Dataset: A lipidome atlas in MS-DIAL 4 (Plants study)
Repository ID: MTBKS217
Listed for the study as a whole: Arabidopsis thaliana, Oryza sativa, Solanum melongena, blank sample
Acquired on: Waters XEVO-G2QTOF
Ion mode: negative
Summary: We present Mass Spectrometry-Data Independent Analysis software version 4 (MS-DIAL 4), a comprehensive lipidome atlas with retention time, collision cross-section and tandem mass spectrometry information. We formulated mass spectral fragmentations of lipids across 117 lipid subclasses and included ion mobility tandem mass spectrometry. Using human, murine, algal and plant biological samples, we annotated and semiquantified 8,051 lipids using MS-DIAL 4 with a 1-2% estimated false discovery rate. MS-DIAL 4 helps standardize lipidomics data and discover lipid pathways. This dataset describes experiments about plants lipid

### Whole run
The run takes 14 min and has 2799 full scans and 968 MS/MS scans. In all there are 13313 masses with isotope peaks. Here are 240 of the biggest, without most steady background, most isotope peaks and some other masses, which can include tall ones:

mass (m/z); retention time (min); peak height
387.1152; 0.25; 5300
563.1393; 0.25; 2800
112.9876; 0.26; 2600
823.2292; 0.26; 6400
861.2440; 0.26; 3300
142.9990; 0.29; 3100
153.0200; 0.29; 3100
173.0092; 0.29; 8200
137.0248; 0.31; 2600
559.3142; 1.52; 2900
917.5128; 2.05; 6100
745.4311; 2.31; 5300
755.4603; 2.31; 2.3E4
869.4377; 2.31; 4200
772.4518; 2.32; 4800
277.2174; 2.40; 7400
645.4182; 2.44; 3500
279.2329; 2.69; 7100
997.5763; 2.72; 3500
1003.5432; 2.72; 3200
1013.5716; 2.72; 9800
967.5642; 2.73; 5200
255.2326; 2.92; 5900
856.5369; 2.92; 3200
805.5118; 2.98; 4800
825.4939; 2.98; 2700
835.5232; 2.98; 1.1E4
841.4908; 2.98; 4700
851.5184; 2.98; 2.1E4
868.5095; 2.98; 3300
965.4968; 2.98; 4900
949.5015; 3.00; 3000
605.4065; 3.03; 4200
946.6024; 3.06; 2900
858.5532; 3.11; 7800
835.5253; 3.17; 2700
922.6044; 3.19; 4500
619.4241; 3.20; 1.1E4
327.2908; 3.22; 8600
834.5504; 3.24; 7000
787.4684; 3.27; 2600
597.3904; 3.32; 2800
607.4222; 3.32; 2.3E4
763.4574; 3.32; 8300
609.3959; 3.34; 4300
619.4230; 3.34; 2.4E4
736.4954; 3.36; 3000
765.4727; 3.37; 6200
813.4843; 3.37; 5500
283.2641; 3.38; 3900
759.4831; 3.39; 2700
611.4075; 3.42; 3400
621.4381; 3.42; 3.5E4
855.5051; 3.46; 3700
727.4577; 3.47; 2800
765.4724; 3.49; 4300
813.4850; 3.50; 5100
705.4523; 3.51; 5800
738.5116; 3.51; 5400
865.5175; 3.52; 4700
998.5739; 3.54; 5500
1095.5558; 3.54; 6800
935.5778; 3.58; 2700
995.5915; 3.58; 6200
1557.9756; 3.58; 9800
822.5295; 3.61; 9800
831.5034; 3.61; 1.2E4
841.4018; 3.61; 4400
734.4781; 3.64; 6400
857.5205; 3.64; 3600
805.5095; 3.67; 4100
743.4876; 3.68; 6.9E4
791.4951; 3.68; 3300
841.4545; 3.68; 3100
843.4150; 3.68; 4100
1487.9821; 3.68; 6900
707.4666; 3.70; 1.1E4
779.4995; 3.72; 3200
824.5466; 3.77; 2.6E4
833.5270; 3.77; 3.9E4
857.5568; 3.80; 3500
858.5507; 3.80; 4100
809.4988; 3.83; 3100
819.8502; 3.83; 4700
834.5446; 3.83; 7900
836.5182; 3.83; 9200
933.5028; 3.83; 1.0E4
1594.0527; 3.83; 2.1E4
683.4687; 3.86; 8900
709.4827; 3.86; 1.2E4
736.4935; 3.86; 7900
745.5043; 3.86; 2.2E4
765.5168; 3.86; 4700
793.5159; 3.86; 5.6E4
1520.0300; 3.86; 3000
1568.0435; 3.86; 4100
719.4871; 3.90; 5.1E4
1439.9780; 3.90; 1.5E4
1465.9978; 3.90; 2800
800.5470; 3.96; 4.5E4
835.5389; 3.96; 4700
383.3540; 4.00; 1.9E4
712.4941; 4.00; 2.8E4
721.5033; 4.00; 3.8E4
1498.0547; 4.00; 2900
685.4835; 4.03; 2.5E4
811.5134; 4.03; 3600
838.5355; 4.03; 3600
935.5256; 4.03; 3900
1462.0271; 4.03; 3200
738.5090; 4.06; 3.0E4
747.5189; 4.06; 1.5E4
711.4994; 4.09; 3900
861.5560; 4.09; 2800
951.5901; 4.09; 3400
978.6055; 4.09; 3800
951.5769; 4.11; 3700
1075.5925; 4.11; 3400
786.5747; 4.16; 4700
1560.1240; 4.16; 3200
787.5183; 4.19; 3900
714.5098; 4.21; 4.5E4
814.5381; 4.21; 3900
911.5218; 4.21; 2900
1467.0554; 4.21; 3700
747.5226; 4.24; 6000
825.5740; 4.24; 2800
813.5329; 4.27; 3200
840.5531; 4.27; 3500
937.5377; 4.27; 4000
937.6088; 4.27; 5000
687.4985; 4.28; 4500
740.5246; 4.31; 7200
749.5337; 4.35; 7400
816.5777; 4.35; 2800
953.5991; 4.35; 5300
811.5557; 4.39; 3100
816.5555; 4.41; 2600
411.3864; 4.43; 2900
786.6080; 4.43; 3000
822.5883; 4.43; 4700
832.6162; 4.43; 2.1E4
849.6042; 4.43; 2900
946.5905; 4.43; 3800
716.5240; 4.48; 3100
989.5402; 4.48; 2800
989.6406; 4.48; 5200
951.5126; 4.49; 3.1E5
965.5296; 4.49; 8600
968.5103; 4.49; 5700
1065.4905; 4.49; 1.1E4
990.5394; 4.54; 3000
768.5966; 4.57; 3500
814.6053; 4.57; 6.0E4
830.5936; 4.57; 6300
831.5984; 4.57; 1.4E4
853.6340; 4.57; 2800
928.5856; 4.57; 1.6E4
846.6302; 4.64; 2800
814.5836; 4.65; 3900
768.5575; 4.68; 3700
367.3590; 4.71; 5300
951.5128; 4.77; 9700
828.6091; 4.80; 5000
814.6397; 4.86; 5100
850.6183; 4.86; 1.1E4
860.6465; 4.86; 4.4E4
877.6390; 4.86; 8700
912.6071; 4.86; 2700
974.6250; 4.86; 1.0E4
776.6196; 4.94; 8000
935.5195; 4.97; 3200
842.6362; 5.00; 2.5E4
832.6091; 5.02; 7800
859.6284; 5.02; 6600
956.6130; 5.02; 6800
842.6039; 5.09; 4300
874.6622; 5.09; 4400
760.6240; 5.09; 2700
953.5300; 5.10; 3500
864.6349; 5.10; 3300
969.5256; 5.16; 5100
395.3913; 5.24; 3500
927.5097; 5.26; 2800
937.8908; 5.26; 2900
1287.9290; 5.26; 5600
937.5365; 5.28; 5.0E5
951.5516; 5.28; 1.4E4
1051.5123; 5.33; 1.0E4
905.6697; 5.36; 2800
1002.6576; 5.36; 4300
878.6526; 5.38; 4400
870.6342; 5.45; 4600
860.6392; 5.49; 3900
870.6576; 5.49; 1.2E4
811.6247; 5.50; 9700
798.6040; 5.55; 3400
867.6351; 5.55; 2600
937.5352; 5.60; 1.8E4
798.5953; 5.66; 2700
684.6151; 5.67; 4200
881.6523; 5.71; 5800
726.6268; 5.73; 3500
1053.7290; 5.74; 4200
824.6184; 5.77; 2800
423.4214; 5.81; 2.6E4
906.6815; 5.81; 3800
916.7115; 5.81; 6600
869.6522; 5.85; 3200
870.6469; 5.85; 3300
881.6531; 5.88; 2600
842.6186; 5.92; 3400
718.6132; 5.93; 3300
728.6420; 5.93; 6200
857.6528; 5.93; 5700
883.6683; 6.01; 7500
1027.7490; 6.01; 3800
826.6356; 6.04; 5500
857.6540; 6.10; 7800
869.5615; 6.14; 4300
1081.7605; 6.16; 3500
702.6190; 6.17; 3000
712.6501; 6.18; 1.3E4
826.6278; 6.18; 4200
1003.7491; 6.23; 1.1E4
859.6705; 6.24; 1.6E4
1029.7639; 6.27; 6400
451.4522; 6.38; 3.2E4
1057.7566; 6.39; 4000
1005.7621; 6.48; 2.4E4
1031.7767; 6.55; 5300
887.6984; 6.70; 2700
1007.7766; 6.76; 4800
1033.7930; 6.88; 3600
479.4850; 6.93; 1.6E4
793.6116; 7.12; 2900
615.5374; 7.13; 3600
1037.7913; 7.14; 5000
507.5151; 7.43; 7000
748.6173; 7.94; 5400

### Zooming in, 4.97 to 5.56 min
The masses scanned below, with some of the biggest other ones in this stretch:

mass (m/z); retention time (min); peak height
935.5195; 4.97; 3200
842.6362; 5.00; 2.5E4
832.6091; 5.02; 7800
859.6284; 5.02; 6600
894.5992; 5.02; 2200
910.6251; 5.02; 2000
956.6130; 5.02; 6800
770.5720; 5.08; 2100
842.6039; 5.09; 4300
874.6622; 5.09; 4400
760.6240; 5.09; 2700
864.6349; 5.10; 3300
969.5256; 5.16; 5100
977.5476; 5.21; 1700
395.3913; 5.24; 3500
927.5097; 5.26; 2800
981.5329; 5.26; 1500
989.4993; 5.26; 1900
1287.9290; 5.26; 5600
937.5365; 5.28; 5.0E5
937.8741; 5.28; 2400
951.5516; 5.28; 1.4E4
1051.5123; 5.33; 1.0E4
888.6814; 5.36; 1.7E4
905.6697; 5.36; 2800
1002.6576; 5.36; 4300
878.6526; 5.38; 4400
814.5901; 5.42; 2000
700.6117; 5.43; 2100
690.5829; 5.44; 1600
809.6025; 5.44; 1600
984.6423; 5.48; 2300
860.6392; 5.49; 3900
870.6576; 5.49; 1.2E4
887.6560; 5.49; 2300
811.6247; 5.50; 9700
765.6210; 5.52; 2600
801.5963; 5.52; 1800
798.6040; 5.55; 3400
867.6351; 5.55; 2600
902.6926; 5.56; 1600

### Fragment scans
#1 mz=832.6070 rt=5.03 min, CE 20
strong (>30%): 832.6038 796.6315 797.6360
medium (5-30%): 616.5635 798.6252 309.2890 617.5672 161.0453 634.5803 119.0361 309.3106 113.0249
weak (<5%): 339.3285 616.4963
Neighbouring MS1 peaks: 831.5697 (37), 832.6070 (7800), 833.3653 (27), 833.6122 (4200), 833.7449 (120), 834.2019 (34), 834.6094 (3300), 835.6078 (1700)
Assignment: Precursor loses HCl to 796.6315.

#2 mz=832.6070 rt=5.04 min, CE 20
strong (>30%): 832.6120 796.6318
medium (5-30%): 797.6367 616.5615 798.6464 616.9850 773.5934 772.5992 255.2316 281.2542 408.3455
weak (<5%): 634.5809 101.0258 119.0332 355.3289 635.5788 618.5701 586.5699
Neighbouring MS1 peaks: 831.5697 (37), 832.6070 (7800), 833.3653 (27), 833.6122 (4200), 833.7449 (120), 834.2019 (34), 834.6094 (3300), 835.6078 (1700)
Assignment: Best ion formula, uncertain: C46H87ClNO9-. Confidence 0.59.
Peaks:
255.2316 C16H31O2-
616.5615 C41H75ClN-
634.5809 C40H76NO4-
796.6318 C46H86NO9-
832.6120 C46H87ClNO9- precursor

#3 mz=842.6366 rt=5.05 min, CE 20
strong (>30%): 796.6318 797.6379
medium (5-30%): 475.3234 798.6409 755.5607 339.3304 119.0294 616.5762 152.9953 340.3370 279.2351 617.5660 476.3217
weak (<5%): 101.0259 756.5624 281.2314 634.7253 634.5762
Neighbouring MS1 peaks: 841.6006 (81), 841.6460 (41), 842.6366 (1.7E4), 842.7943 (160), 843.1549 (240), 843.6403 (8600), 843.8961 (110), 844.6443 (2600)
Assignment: Appears at about the same time as scan 2, and the two masses fit one molecule, C46H87NO9, as [M+Cl]- there and [M+HCOO]- here. That would make the ion C47H88NO11-.
Peaks:
476.3217 C24H46NO8-
617.5660 C44H73O-
796.6318 C46H86NO9-

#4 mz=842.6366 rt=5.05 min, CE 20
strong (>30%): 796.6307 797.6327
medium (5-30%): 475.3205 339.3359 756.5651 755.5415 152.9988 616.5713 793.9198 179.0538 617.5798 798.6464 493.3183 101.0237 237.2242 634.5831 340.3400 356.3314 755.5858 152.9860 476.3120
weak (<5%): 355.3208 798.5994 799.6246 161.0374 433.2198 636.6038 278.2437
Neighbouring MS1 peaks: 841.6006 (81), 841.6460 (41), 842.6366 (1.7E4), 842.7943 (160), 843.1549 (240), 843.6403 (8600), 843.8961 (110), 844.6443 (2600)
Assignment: Elutes with scan 2, and together they fit one molecule, C46H87NO9, as [M+Cl]- there and [M+HCOO]- here. So this ion is probably C47H88NO11-.

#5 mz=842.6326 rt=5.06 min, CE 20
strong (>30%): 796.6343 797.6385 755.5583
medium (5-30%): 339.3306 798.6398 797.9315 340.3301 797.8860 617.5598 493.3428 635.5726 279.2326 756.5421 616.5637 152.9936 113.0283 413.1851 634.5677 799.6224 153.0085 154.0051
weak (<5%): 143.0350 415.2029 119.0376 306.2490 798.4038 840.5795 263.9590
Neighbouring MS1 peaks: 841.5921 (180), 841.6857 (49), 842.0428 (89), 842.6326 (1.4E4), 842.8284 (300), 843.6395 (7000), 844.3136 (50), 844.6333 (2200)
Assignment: Appears at about the same time as scan 2, and together they fit one molecule, C46H87NO9, as [M+Cl]- there and [M+HCOO]- here. The ion is then C47H88NO11-.
Peaks:
143.0350 C6H7O4-
279.2326 C18H31O2-
493.3428 C28H47NO6-•
755.5583 C42H77NO10-•
796.6343 C46H86NO9-
797.6385 C46H87NO9-•

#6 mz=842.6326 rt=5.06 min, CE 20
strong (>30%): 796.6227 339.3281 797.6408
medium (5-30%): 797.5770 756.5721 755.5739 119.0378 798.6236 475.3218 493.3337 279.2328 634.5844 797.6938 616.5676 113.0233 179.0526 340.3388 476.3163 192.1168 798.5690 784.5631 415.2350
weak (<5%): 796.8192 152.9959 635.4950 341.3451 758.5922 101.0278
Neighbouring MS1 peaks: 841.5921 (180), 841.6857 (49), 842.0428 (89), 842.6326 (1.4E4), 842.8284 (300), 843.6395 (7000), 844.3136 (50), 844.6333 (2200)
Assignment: Comes out with scan 2, and together they fit one molecule, C46H87NO9, as [M+Cl]- there and [M+HCOO]- here. That would make the ion C47H88NO11-.
Peaks:
119.0378 C7H5NO-•
279.2328 C18H31O2-
339.3281 C22H43O2-
415.2350 C21H35O8-
616.5676 C40H74NO3-
755.5739 C46H77NO7-•
756.5721 C43H80O10-•
797.5770 C45H81O11-
797.6408 C46H87NO9-•
798.6236 C46H86O10-•

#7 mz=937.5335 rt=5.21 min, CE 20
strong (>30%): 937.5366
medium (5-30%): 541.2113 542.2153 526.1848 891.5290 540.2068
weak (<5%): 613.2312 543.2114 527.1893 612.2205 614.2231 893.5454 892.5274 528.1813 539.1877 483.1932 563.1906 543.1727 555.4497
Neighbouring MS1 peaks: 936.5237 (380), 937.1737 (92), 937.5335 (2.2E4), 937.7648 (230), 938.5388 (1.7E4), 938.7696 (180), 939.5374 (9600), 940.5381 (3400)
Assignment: Precursor loses CO2 to 893.5454, CH2O2 to 891.5290.

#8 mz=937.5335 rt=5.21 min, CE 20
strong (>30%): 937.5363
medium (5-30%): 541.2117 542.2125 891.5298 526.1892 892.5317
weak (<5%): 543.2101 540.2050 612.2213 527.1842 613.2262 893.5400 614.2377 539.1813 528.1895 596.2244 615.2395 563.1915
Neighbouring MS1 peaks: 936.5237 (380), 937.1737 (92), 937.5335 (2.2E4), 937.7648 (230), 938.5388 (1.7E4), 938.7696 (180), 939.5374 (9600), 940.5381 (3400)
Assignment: Precursor loses CO2 to 893.5400, CH2O2 to 891.5298.

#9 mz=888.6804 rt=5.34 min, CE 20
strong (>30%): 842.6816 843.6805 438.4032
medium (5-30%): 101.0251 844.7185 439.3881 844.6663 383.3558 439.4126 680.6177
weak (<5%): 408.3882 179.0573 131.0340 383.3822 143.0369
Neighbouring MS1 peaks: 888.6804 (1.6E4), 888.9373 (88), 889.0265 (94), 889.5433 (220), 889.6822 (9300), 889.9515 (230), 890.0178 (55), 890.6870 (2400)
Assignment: Ion formula C49H94NO12-; adduct and structure open.

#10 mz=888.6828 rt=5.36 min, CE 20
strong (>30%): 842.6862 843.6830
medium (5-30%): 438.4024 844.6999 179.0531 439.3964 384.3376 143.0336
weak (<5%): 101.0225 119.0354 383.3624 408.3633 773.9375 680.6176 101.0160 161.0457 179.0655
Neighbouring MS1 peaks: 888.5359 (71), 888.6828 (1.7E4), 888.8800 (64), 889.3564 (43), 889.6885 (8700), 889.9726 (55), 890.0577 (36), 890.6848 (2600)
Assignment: Ion formula C49H94NO12-; adduct and structure open. A better scan would help confirm this.

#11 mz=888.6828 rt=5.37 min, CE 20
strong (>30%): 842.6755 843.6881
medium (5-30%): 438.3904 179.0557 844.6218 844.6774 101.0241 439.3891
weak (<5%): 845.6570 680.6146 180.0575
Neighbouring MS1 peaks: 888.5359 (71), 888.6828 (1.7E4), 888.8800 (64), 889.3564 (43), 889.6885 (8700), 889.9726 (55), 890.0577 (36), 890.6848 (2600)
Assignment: Ion formula C49H94NO12-; adduct and structure open. A better scan would help confirm this. Confidence 0.98.
Peaks:
101.0241 C4H5O3-
179.0557 C6H11O6-
842.6755 C48H92NO10-

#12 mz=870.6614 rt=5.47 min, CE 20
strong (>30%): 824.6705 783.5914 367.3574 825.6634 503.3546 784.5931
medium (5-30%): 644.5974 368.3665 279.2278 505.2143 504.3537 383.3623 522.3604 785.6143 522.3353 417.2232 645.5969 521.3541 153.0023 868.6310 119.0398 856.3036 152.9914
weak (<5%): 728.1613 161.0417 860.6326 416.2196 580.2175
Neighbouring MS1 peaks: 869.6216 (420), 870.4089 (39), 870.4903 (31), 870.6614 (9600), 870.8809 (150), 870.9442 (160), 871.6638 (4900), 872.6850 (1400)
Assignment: Best ion formula, uncertain: C49H93NO9P-. A better scan would help confirm this. Confidence 0.76.
Peaks:
367.3574 C24H47O2-
416.2196 C20H35NO6P-
644.5974 C42H78NO3-
783.5914 C45H84O8P-
825.6634 C48H92NO7P-•

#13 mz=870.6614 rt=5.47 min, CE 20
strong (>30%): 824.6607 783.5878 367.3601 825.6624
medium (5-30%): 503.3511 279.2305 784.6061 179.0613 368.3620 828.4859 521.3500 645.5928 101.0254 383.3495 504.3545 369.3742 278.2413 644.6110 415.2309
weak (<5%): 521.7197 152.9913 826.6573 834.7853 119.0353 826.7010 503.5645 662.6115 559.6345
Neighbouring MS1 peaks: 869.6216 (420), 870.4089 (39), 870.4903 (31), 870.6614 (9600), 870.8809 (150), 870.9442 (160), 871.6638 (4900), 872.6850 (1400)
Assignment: Best ion formula, uncertain: C49H93NO9P-. A better scan would help confirm this.

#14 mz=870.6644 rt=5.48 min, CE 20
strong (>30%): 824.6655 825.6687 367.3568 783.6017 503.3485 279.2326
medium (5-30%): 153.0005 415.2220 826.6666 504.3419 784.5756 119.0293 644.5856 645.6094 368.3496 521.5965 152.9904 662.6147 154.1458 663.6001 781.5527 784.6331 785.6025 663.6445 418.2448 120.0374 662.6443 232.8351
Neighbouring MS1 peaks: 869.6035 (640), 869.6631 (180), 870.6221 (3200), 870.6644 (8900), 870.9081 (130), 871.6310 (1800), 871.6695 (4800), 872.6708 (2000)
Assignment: Best ion formula, uncertain: C49H92NO11-. A better scan would help confirm this. Confidence 0.78.
Peaks:
279.2326 C18H31O2-
367.3568 C24H47O2-
415.2220 C20H33NO8-•
418.2448 C20H36NO8-
644.5856 C38H78NO6-
645.6094 C42H79NO3-•
662.6443 C43H84NO3-
663.6445 C47H83O-
783.6017 C45H83O10-
784.6331 C45H86NO9-
824.6655 C48H90NO9-
825.6687 C48H91NO9-•

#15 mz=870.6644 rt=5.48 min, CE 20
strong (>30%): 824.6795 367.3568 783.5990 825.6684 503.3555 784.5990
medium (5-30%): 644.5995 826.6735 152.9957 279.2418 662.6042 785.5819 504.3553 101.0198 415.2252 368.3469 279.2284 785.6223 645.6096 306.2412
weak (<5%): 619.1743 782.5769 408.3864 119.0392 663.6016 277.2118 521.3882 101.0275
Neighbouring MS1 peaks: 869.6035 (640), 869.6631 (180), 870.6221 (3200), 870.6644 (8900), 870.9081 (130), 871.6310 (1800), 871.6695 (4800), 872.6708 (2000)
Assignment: Best ion formula, uncertain: C49H92NO11-. A better scan would help confirm this. Confidence 0.78.
Peaks:
367.3568 C24H47O2-
408.3864 C26H50NO2-
504.3553 C26H50NO8-
644.5995 C42H78NO3-
662.6042 C46H78O2-•
782.5769 C44H80NO10-
783.5990 C45H83O10-
784.5990 C44H82NO10-
825.6684 C48H91NO9-•

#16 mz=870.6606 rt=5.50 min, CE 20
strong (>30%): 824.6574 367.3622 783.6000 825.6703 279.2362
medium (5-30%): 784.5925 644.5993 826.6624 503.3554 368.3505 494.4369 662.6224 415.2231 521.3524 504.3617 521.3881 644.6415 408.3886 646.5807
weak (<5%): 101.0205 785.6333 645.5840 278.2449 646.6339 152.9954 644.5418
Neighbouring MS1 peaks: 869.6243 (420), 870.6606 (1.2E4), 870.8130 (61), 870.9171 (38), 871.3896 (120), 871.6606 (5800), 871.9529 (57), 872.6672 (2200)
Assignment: Best ion formula, uncertain: C49H93NO9P-.

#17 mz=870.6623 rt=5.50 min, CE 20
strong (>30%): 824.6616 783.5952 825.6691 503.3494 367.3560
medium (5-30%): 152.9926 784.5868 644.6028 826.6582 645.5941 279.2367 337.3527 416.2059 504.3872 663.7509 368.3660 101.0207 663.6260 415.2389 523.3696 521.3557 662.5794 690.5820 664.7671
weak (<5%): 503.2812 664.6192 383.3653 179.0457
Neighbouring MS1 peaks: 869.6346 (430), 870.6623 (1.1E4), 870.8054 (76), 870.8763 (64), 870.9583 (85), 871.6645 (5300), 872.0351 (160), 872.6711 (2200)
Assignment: Best ion formula, uncertain: C49H93NO9P-.

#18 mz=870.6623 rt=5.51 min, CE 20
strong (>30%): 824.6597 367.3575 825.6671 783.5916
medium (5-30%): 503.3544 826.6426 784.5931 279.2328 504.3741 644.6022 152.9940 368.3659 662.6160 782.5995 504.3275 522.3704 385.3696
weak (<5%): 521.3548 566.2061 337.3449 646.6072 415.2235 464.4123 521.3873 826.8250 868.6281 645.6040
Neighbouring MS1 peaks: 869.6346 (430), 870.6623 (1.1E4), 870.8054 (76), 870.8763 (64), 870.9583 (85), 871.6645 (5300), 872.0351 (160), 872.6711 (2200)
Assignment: Best ion formula, uncertain: C49H93NO9P-.

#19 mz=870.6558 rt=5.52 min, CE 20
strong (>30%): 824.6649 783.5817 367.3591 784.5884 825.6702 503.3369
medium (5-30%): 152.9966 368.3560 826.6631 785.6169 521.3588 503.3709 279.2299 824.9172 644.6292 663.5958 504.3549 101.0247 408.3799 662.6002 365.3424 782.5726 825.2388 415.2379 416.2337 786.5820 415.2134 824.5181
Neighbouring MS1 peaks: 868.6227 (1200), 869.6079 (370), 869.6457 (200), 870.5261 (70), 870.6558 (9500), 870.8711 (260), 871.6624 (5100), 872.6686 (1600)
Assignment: Best ion formula, uncertain: C49H93NO9P-. A better scan would help confirm this. Confidence 0.76.
Peaks:
101.0247 C4H5O3-
152.9966 C3H6O5P-
365.3424 C24H45O2-
367.3591 C24H47O2-
415.2134 C24H31O6-
503.3369 C23H52O9P-
521.3588 C27H54O7P-
663.5958 C42H79O5-
782.5726 C44H81NO8P-
783.5817 C44H82NO8P-•
784.5884 C44H83NO8P-
786.5820 C47H81NO6P-

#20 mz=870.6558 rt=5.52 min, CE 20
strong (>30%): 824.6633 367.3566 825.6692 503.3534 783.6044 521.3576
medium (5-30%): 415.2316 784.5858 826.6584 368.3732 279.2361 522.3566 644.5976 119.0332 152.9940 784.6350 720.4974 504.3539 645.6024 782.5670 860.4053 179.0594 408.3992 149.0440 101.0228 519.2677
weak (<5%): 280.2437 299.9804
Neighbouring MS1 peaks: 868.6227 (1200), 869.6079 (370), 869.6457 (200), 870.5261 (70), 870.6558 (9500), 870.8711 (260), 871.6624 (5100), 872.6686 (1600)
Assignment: Best ion formula, uncertain: C49H93NO9P-. A better scan would help confirm this.

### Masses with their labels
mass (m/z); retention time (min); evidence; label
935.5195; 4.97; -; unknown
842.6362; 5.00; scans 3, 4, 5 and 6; probably C47H88NO11-, which with 832.6091, 859.6284 and 910.6251 fits [M+HCOO]- of C46H87NO9
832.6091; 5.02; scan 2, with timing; probably [M+Cl]- of the molecule that gives 842.6362 (C46H87NO9)
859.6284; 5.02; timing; probably [M+NO3]- of the molecule that gives 842.6362 (C46H87NO9)
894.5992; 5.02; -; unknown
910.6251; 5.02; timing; probably [M+HCOO+HCOONa]- of the molecule that gives 842.6362 (C46H87NO9)
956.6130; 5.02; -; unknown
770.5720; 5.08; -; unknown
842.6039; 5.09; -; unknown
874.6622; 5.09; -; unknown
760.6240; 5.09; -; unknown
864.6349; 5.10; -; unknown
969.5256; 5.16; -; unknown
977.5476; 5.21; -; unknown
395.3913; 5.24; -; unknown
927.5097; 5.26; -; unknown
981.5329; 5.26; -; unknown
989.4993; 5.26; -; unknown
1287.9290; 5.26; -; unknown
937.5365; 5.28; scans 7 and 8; unknown
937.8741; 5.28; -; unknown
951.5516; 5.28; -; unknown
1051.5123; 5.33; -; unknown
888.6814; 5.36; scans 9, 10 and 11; probably C49H94NO12-, which with 878.6526 and 905.6697 fits [M+HCOO]- of C48H93NO10
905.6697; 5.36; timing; probably [M+NO3]- of the molecule that gives 888.6814 (C48H93NO10)
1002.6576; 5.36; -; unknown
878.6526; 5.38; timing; probably [M+Cl]- of the molecule that gives 888.6814 (C48H93NO10)
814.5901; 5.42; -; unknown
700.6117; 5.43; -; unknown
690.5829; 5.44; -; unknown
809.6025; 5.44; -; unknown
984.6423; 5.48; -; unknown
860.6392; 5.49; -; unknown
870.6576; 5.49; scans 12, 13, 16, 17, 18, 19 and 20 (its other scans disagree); tentatively C49H93NO9P-
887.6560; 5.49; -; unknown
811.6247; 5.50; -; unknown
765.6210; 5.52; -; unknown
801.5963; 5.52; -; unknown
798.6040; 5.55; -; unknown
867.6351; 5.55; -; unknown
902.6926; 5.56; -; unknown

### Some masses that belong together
- At 5.00 min, 4 masses probably come from one molecule, C46H87NO9: 842.6362 [M+HCOO]-, 832.6091 [M+Cl]-, 859.6284 [M+NO3]- and 910.6251 [M+HCOO+HCOONa]-.
- At 5.36 min, 3 masses probably come from one molecule, C48H93NO10: 888.6814 [M+HCOO]-, 878.6526 [M+Cl]- and 905.6697 [M+NO3]-.